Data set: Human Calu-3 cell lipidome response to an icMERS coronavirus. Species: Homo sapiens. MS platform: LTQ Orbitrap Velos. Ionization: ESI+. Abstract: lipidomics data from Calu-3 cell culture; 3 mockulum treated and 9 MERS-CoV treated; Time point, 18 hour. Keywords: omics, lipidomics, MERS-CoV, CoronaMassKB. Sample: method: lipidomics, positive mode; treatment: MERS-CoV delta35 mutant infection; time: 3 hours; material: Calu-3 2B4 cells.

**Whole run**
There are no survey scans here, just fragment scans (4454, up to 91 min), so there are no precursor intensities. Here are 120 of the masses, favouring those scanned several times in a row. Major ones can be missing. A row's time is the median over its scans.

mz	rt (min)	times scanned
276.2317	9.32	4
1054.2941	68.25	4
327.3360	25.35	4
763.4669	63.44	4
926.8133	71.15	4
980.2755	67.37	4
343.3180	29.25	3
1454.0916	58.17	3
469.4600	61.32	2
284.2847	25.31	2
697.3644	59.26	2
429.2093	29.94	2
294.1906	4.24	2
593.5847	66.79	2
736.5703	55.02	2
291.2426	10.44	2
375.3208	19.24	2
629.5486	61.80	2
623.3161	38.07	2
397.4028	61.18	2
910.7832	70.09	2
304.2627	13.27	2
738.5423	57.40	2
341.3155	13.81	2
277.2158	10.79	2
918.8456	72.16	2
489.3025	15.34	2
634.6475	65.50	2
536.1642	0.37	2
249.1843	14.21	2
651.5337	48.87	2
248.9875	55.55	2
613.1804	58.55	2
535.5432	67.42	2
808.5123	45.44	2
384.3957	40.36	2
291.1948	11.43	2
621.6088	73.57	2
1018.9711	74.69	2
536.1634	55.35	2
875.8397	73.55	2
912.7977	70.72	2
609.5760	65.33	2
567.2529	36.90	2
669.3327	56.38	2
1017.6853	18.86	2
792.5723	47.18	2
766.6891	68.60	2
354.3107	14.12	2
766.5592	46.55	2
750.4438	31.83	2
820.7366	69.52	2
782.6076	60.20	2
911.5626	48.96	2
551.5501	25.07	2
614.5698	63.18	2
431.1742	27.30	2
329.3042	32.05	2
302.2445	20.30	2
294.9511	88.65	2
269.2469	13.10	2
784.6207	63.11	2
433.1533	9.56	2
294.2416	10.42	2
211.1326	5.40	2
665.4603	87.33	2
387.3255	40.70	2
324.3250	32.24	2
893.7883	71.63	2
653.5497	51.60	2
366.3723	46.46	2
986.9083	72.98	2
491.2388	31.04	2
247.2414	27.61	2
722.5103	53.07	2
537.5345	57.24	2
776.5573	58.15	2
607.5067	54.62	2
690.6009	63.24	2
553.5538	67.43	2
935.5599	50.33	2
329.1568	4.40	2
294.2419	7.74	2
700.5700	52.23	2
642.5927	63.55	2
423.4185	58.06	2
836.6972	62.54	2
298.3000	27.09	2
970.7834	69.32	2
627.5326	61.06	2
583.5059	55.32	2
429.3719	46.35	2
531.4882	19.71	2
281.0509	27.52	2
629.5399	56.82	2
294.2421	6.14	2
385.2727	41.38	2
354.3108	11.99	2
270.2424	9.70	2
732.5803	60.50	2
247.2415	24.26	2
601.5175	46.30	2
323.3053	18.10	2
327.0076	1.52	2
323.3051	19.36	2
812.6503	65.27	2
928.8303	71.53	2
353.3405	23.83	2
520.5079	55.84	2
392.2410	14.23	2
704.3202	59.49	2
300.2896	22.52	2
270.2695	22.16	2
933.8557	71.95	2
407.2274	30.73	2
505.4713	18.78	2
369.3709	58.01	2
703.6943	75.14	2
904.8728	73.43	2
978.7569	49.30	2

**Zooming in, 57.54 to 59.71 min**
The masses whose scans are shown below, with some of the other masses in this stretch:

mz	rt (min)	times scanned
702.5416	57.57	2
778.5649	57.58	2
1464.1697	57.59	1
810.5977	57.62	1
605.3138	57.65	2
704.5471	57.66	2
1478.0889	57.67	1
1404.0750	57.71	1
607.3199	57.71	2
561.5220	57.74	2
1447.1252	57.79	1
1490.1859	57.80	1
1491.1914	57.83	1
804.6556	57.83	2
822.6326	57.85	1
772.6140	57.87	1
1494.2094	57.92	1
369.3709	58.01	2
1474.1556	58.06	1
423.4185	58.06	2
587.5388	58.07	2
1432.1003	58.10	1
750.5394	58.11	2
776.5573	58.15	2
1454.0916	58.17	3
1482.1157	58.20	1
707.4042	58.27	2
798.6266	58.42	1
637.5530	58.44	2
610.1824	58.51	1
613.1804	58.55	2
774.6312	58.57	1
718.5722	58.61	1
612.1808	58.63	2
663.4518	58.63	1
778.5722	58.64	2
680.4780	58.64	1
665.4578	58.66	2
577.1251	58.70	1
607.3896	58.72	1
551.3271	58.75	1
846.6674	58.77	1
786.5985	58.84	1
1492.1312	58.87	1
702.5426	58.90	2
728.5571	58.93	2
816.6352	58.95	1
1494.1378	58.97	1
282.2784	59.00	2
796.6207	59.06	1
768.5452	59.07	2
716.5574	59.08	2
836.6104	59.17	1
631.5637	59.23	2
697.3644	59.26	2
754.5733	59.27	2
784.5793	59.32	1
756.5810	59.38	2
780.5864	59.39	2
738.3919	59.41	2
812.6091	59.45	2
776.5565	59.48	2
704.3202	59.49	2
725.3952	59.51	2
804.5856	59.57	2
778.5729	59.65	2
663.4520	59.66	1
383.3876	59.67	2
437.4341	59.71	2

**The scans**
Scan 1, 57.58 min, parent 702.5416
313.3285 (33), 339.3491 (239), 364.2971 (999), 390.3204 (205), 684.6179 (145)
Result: A weak lead: PE O-34:2, C39H76NO7P, [M+H]+. This scan alone may not settle the call.
Annotated peaks: 364.2971 = C19H43NO3P+

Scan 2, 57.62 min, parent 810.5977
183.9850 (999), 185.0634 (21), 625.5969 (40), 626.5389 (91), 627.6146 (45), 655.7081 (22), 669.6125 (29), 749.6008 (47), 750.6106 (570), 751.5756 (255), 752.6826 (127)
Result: Tentative composition C46H85NO8P+. Much of the strong signal is not assigned to this ion.

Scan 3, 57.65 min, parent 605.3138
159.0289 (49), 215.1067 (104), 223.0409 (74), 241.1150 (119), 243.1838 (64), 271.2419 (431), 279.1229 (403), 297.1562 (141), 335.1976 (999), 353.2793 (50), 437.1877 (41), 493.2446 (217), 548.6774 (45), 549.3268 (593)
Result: Composition C33H51O6P2+; not identified further. This scan alone may not settle the call.

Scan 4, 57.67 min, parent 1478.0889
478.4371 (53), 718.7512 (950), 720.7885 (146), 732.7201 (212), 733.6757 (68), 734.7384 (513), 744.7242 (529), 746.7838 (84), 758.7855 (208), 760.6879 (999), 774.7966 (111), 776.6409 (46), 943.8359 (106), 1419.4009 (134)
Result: Tentative composition C82H156N2NaO14P2+. Another ion of the same compound would help confirm this. Much of the strong signal is not assigned to this ion.

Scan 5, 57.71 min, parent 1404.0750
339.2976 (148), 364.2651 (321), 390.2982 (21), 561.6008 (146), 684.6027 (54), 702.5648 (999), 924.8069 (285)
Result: Composition C78H153N2O14P2+; not identified further. Another ion of the same compound would help confirm this. Much of the strong signal is not assigned to this ion.

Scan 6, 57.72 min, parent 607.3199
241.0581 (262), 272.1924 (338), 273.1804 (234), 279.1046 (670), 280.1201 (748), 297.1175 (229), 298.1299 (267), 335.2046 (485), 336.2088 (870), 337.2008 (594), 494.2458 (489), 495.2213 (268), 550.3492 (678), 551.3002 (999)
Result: Tentative composition C33H51O6P2+. The selected precursor is its M+2 isotope peak.

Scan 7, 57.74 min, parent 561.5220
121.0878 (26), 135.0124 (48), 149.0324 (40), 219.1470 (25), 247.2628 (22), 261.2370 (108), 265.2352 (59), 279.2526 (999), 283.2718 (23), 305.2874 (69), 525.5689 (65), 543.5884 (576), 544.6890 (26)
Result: Tentative composition C37H69O3+. This scan alone may not settle the call. Much of the strong signal is not assigned to this ion.

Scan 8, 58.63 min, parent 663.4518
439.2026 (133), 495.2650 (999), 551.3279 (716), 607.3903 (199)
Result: Likely Tris(2,4-di-tert-butylphenyl)phosphate, CC(C)(C)c1ccc(OP(=O)(Oc2ccc(C(C)(C)C)cc2C(C)(C)C)Oc2ccc(C(C)(C)C)cc2C(C)(C)C)c(C(C)(C)C)c1 or a close isomer (C42H63O4P, [M+H]+). Class: Organic phosphoric acids and derivatives.
Annotated peaks: 439.2026 = C26H32O4P+ | 495.2650 = C30H40O4P+ | 551.3279 = C34H48O4P+ | 607.3903 = C38H56O4P+ (loss of C4H8)
Chance of each structure for C42H63O4P [M+H]+: Tris(2,4-di-tert-butylphenyl)phosphate, CC(C)(C)c1ccc(OP(=O)(Oc2ccc(C(C)(C)C)cc2C(C)(C)C)Oc2ccc(C(C)(C)C)cc2C(C)(C)C)c(C(C)(C)C)c1 40% | tris(3,5-ditert-butylphenyl) phosphate, CC(C)(C)c1cc(OP(=O)(Oc2cc(C(C)(C)C)cc(C(C)(C)C)c2)Oc2cc(C(C)(C)C)cc(C(C)(C)C)c2)cc(C(C)(C)C)c1 4% | other 56%

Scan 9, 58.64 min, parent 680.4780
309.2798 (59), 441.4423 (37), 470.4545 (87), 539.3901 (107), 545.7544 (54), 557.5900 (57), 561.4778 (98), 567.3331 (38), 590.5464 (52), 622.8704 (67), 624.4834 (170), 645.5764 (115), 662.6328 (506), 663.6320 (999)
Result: Composition C42H67NO4P+; not identified further. Another ion of the same compound would help confirm this. Much of the strong signal is not assigned to this ion.

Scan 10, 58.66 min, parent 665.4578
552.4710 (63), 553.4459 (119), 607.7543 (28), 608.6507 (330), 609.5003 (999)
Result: Tentative composition C42H64O4P+. The selected precursor is its M+2 isotope peak.

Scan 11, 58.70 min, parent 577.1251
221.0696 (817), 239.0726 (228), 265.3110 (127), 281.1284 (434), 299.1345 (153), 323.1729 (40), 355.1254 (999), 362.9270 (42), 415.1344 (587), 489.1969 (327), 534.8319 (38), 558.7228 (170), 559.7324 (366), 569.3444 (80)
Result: Likely siloxane background ion. This scan alone may not settle the call.

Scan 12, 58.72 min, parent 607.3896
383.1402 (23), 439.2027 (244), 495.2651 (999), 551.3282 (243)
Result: C38H56O4P+; most likely C38H55O4P as [M+H]+. No structure assigned. Class: Organic phosphoric acids and derivatives.
Annotated peaks: 439.2027 = C26H32O4P+ | 495.2651 = C30H40O4P+ | 551.3282 = C34H48O4P+ (loss of C4H8)
Chance of each structure for C38H55O4P [M+H]+: CC(C)(C)c1ccc(OP(=O)(Oc2ccc(C(C)(C)C)cc2C(C)(C)C)Oc2ccc(C(C)(C)C)cc2C(C)(C)C)cc1 (in silico) 16% | (2-tert-butylphenyl) bis(2,4-ditert-butylphenyl) phosphate, CC(C)(C)c1ccc(OP(=O)(Oc2ccccc2C(C)(C)C)Oc2ccc(C(C)(C)C)cc2C(C)(C)C)c(C(C)(C)C)c1 4% | other 80%

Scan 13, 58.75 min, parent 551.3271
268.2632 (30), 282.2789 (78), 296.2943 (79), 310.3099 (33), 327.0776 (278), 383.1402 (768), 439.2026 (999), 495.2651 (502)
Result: [M+H]+ of C34H47O4P; best candidate, uncertain: bis(2,4-ditert-butylphenyl) phenyl phosphate, CC(C)(C)c1ccc(OP(=O)(Oc2ccccc2)Oc2ccc(C(C)(C)C)cc2C(C)(C)C)c(C(C)(C)C)c1. Class: Organic phosphoric acids and derivatives.
Annotated peaks: 327.0776 = C18H16O4P+ | 383.1402 = C22H24O4P+ | 439.2026 = C26H32O4P+ | 495.2651 = C30H40O4P+ (loss of C4H8)
Chance of each structure for C34H47O4P [M+H]+: bis(2,4-ditert-butylphenyl) phenyl phosphate, CC(C)(C)c1ccc(OP(=O)(Oc2ccccc2)Oc2ccc(C(C)(C)C)cc2C(C)(C)C)c(C(C)(C)C)c1 55% | other 45%

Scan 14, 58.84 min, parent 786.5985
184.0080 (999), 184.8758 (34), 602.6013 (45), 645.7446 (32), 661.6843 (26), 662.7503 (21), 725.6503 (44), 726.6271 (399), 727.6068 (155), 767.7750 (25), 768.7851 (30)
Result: Tentative composition C44H85NO8P+.

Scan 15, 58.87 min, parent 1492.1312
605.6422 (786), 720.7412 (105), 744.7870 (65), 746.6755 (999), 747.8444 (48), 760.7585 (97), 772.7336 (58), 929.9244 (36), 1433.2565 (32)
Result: Tentative composition C82H161N2O16P2+. Another ion of the same compound would help confirm this. Much of the strong signal is not assigned to this ion.

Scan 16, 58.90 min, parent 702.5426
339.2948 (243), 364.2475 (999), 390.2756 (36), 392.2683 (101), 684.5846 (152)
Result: Composition C39H77NO7P+; not identified further. Class: Glycerophospholipids. This scan alone may not settle the call.
Annotated peaks: 364.2475 = C21H34NO4+

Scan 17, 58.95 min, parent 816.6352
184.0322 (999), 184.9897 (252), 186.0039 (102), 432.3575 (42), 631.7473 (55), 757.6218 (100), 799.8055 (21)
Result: Tentative composition C46H89NO8P+. The selected precursor is its M+2 isotope peak.

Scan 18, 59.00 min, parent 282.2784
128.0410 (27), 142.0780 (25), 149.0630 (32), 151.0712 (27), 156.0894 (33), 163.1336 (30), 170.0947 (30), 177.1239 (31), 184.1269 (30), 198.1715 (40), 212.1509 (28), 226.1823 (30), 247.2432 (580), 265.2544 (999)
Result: Tentative composition C18H36NO+.

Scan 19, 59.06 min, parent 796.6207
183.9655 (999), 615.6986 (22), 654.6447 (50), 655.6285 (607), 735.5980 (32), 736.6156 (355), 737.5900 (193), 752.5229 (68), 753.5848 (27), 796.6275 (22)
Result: Tentative composition C46H87NO7P+. This scan alone may not settle the call.

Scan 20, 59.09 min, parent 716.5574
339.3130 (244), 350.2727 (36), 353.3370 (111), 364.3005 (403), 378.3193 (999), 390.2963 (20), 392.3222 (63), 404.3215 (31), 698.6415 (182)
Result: Composition C40H79NO7P+; not identified further. This scan alone may not settle the call.

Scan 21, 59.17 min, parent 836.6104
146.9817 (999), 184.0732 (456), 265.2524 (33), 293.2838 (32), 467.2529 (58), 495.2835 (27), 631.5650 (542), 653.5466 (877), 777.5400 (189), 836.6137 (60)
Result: C46H88NNaO8P+; most likely C46H88NO8P as [M+Na]+. No structure assigned. Class: Glycerophospholipids. This scan alone may not settle the call.
Annotated peaks: 146.9817 = C2H5NaO4P+ | 467.2529 = C23H41NaO6P+ | 777.5400 = C43H79NaO8P+ (loss of C3H9N) | 836.6137 = precursor

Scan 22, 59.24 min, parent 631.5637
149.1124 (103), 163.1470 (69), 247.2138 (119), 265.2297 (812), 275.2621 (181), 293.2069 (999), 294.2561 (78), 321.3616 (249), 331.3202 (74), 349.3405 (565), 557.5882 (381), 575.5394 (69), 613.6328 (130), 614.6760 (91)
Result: Tentative composition C41H75O4+. This scan alone may not settle the call.

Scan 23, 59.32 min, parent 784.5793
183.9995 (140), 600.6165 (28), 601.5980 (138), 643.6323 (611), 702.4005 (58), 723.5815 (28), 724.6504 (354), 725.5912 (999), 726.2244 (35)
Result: Tentative composition C42H84NNaO8P+. Another ion of the same compound would help confirm this.

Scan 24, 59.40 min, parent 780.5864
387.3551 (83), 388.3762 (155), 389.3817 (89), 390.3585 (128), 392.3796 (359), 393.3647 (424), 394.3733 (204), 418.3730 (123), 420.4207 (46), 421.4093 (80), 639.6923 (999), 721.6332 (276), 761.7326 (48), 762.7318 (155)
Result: Tentative composition C45H83NO7P+. This scan alone may not settle the call. Much of the strong signal is not assigned to this ion.

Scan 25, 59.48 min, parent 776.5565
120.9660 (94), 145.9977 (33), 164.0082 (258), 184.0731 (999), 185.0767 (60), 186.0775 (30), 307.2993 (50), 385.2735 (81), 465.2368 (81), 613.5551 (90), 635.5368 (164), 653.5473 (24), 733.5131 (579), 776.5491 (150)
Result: Tentative composition C45H79NO7P+. This scan alone may not settle the call.
Annotated peaks: 184.0731 = C5H15NO4P+ | 307.2993 = C21H39O+ | 385.2735 = C25H37O3+ | 613.5551 = C41H73O3+ | 733.5131 = C43H74O7P+ (loss of C2H5N) | 776.5491 = precursor

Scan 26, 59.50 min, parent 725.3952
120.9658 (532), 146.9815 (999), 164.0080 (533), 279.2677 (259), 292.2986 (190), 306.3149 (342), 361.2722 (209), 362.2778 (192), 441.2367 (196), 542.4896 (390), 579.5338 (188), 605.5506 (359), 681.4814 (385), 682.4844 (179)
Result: No annotation.

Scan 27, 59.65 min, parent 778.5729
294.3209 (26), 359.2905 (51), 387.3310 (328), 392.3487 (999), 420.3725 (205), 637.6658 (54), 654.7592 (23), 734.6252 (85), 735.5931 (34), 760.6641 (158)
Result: Composition C45H81NO7P+; not identified further. This scan alone may not settle the call.

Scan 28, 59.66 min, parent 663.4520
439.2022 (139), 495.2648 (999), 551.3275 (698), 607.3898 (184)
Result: Likely Tris(2,4-di-tert-butylphenyl)phosphate, CC(C)(C)c1ccc(OP(=O)(Oc2ccc(C(C)(C)C)cc2C(C)(C)C)Oc2ccc(C(C)(C)C)cc2C(C)(C)C)c(C(C)(C)C)c1 or a close isomer (C42H63O4P, [M+H]+). Class: Organic phosphoric acids and derivatives.
Annotated peaks: 439.2022 = C26H32O4P+ | 495.2648 = C30H40O4P+ | 551.3275 = C34H48O4P+ | 607.3898 = C38H56O4P+ (loss of C4H8)
Chance of each structure for C42H63O4P [M+H]+: Tris(2,4-di-tert-butylphenyl)phosphate, CC(C)(C)c1ccc(OP(=O)(Oc2ccc(C(C)(C)C)cc2C(C)(C)C)Oc2ccc(C(C)(C)C)cc2C(C)(C)C)c(C(C)(C)C)c1 40% | tris(3,5-ditert-butylphenyl) phosphate, CC(C)(C)c1cc(OP(=O)(Oc2cc(C(C)(C)C)cc(C(C)(C)C)c2)Oc2cc(C(C)(C)C)cc(C(C)(C)C)c2)cc(C(C)(C)C)c1 4% | other 56%

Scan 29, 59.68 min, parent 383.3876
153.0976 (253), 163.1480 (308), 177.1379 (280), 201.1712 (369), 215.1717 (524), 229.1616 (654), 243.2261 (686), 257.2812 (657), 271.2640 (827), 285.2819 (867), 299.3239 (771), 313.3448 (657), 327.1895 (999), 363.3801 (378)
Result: Tentative composition C25H51O2+. This scan alone may not settle the call. Much of the strong signal is not assigned to this ion.

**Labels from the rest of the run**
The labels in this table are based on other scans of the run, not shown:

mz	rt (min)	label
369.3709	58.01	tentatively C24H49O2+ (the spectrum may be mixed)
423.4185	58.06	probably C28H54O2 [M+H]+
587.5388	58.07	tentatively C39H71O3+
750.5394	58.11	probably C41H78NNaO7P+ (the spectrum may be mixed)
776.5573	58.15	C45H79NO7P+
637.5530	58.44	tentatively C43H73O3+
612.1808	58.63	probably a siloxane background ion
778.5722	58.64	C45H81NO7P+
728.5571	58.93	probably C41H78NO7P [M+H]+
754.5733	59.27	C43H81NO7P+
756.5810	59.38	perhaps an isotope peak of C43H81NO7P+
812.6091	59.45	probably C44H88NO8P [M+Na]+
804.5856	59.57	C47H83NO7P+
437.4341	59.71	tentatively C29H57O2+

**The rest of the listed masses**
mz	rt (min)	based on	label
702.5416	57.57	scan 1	tentatively PE O-34:2, C39H76NO7P [M+H]+
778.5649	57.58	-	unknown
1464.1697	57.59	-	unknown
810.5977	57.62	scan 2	tentatively C46H85NO8P+ (the spectrum may be mixed)
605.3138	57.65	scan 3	probably C33H51O6P2+
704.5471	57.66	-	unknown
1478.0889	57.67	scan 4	tentatively C82H156N2NaO14P2+ (the spectrum may be mixed)
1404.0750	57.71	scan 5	probably C78H153N2O14P2+ (the spectrum may be mixed)
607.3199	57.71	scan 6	perhaps an isotope peak of C33H51O6P2+
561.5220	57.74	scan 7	tentatively C37H69O3+ (the spectrum may be mixed)
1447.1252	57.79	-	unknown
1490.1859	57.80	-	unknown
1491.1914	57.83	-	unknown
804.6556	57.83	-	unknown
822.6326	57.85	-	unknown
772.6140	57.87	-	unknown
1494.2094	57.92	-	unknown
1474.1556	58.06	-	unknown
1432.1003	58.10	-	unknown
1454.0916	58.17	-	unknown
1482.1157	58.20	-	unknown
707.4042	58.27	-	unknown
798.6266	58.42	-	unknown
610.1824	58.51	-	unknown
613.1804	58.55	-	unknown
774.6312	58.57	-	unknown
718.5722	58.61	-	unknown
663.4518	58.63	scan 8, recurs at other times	likely Tris(2,4-di-tert-butylphenyl)phosphate or an isomer, C42H63O4P [M+H]+, usually a lab contaminant (perhaps background, or a peak's tail)
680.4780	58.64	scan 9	probably C42H67NO4P+ (the spectrum may be mixed)
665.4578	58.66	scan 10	perhaps an isotope peak of C42H64O4P+
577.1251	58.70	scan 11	probably a siloxane background ion
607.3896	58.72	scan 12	probably C38H55O4P [M+H]+
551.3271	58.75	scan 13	tentatively bis(2,4-ditert-butylphenyl) phenyl phosphate, C34H47O4P [M+H]+, usually a lab contaminant
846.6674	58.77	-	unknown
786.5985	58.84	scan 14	tentatively C44H85NO8P+
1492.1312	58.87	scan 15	tentatively C82H161N2O16P2+ (the spectrum may be mixed)
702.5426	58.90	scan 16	probably C39H77NO7P+
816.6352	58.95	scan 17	perhaps an isotope peak of C46H89NO8P+
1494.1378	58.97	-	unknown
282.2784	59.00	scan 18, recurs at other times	tentatively C18H36NO+ (perhaps background, or a peak's tail)
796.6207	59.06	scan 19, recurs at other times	tentatively C46H87NO7P+ (perhaps background, or a peak's tail)
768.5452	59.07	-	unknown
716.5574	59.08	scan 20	probably C40H79NO7P+
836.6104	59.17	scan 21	probably C46H88NO8P [M+Na]+
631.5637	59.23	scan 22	tentatively C41H75O4+
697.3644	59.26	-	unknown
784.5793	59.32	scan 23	tentatively C42H84NNaO8P+
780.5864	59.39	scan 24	tentatively C45H83NO7P+ (the spectrum may be mixed)
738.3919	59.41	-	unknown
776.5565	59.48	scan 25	tentatively C45H79NO7P+
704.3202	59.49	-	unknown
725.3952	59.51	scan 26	unknown
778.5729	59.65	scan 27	probably C45H81NO7P+
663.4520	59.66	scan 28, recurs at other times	likely Tris(2,4-di-tert-butylphenyl)phosphate or an isomer, C42H63O4P [M+H]+, usually a lab contaminant (perhaps background, or a peak's tail)
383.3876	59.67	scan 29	tentatively C25H51O2+ (the spectrum may be mixed)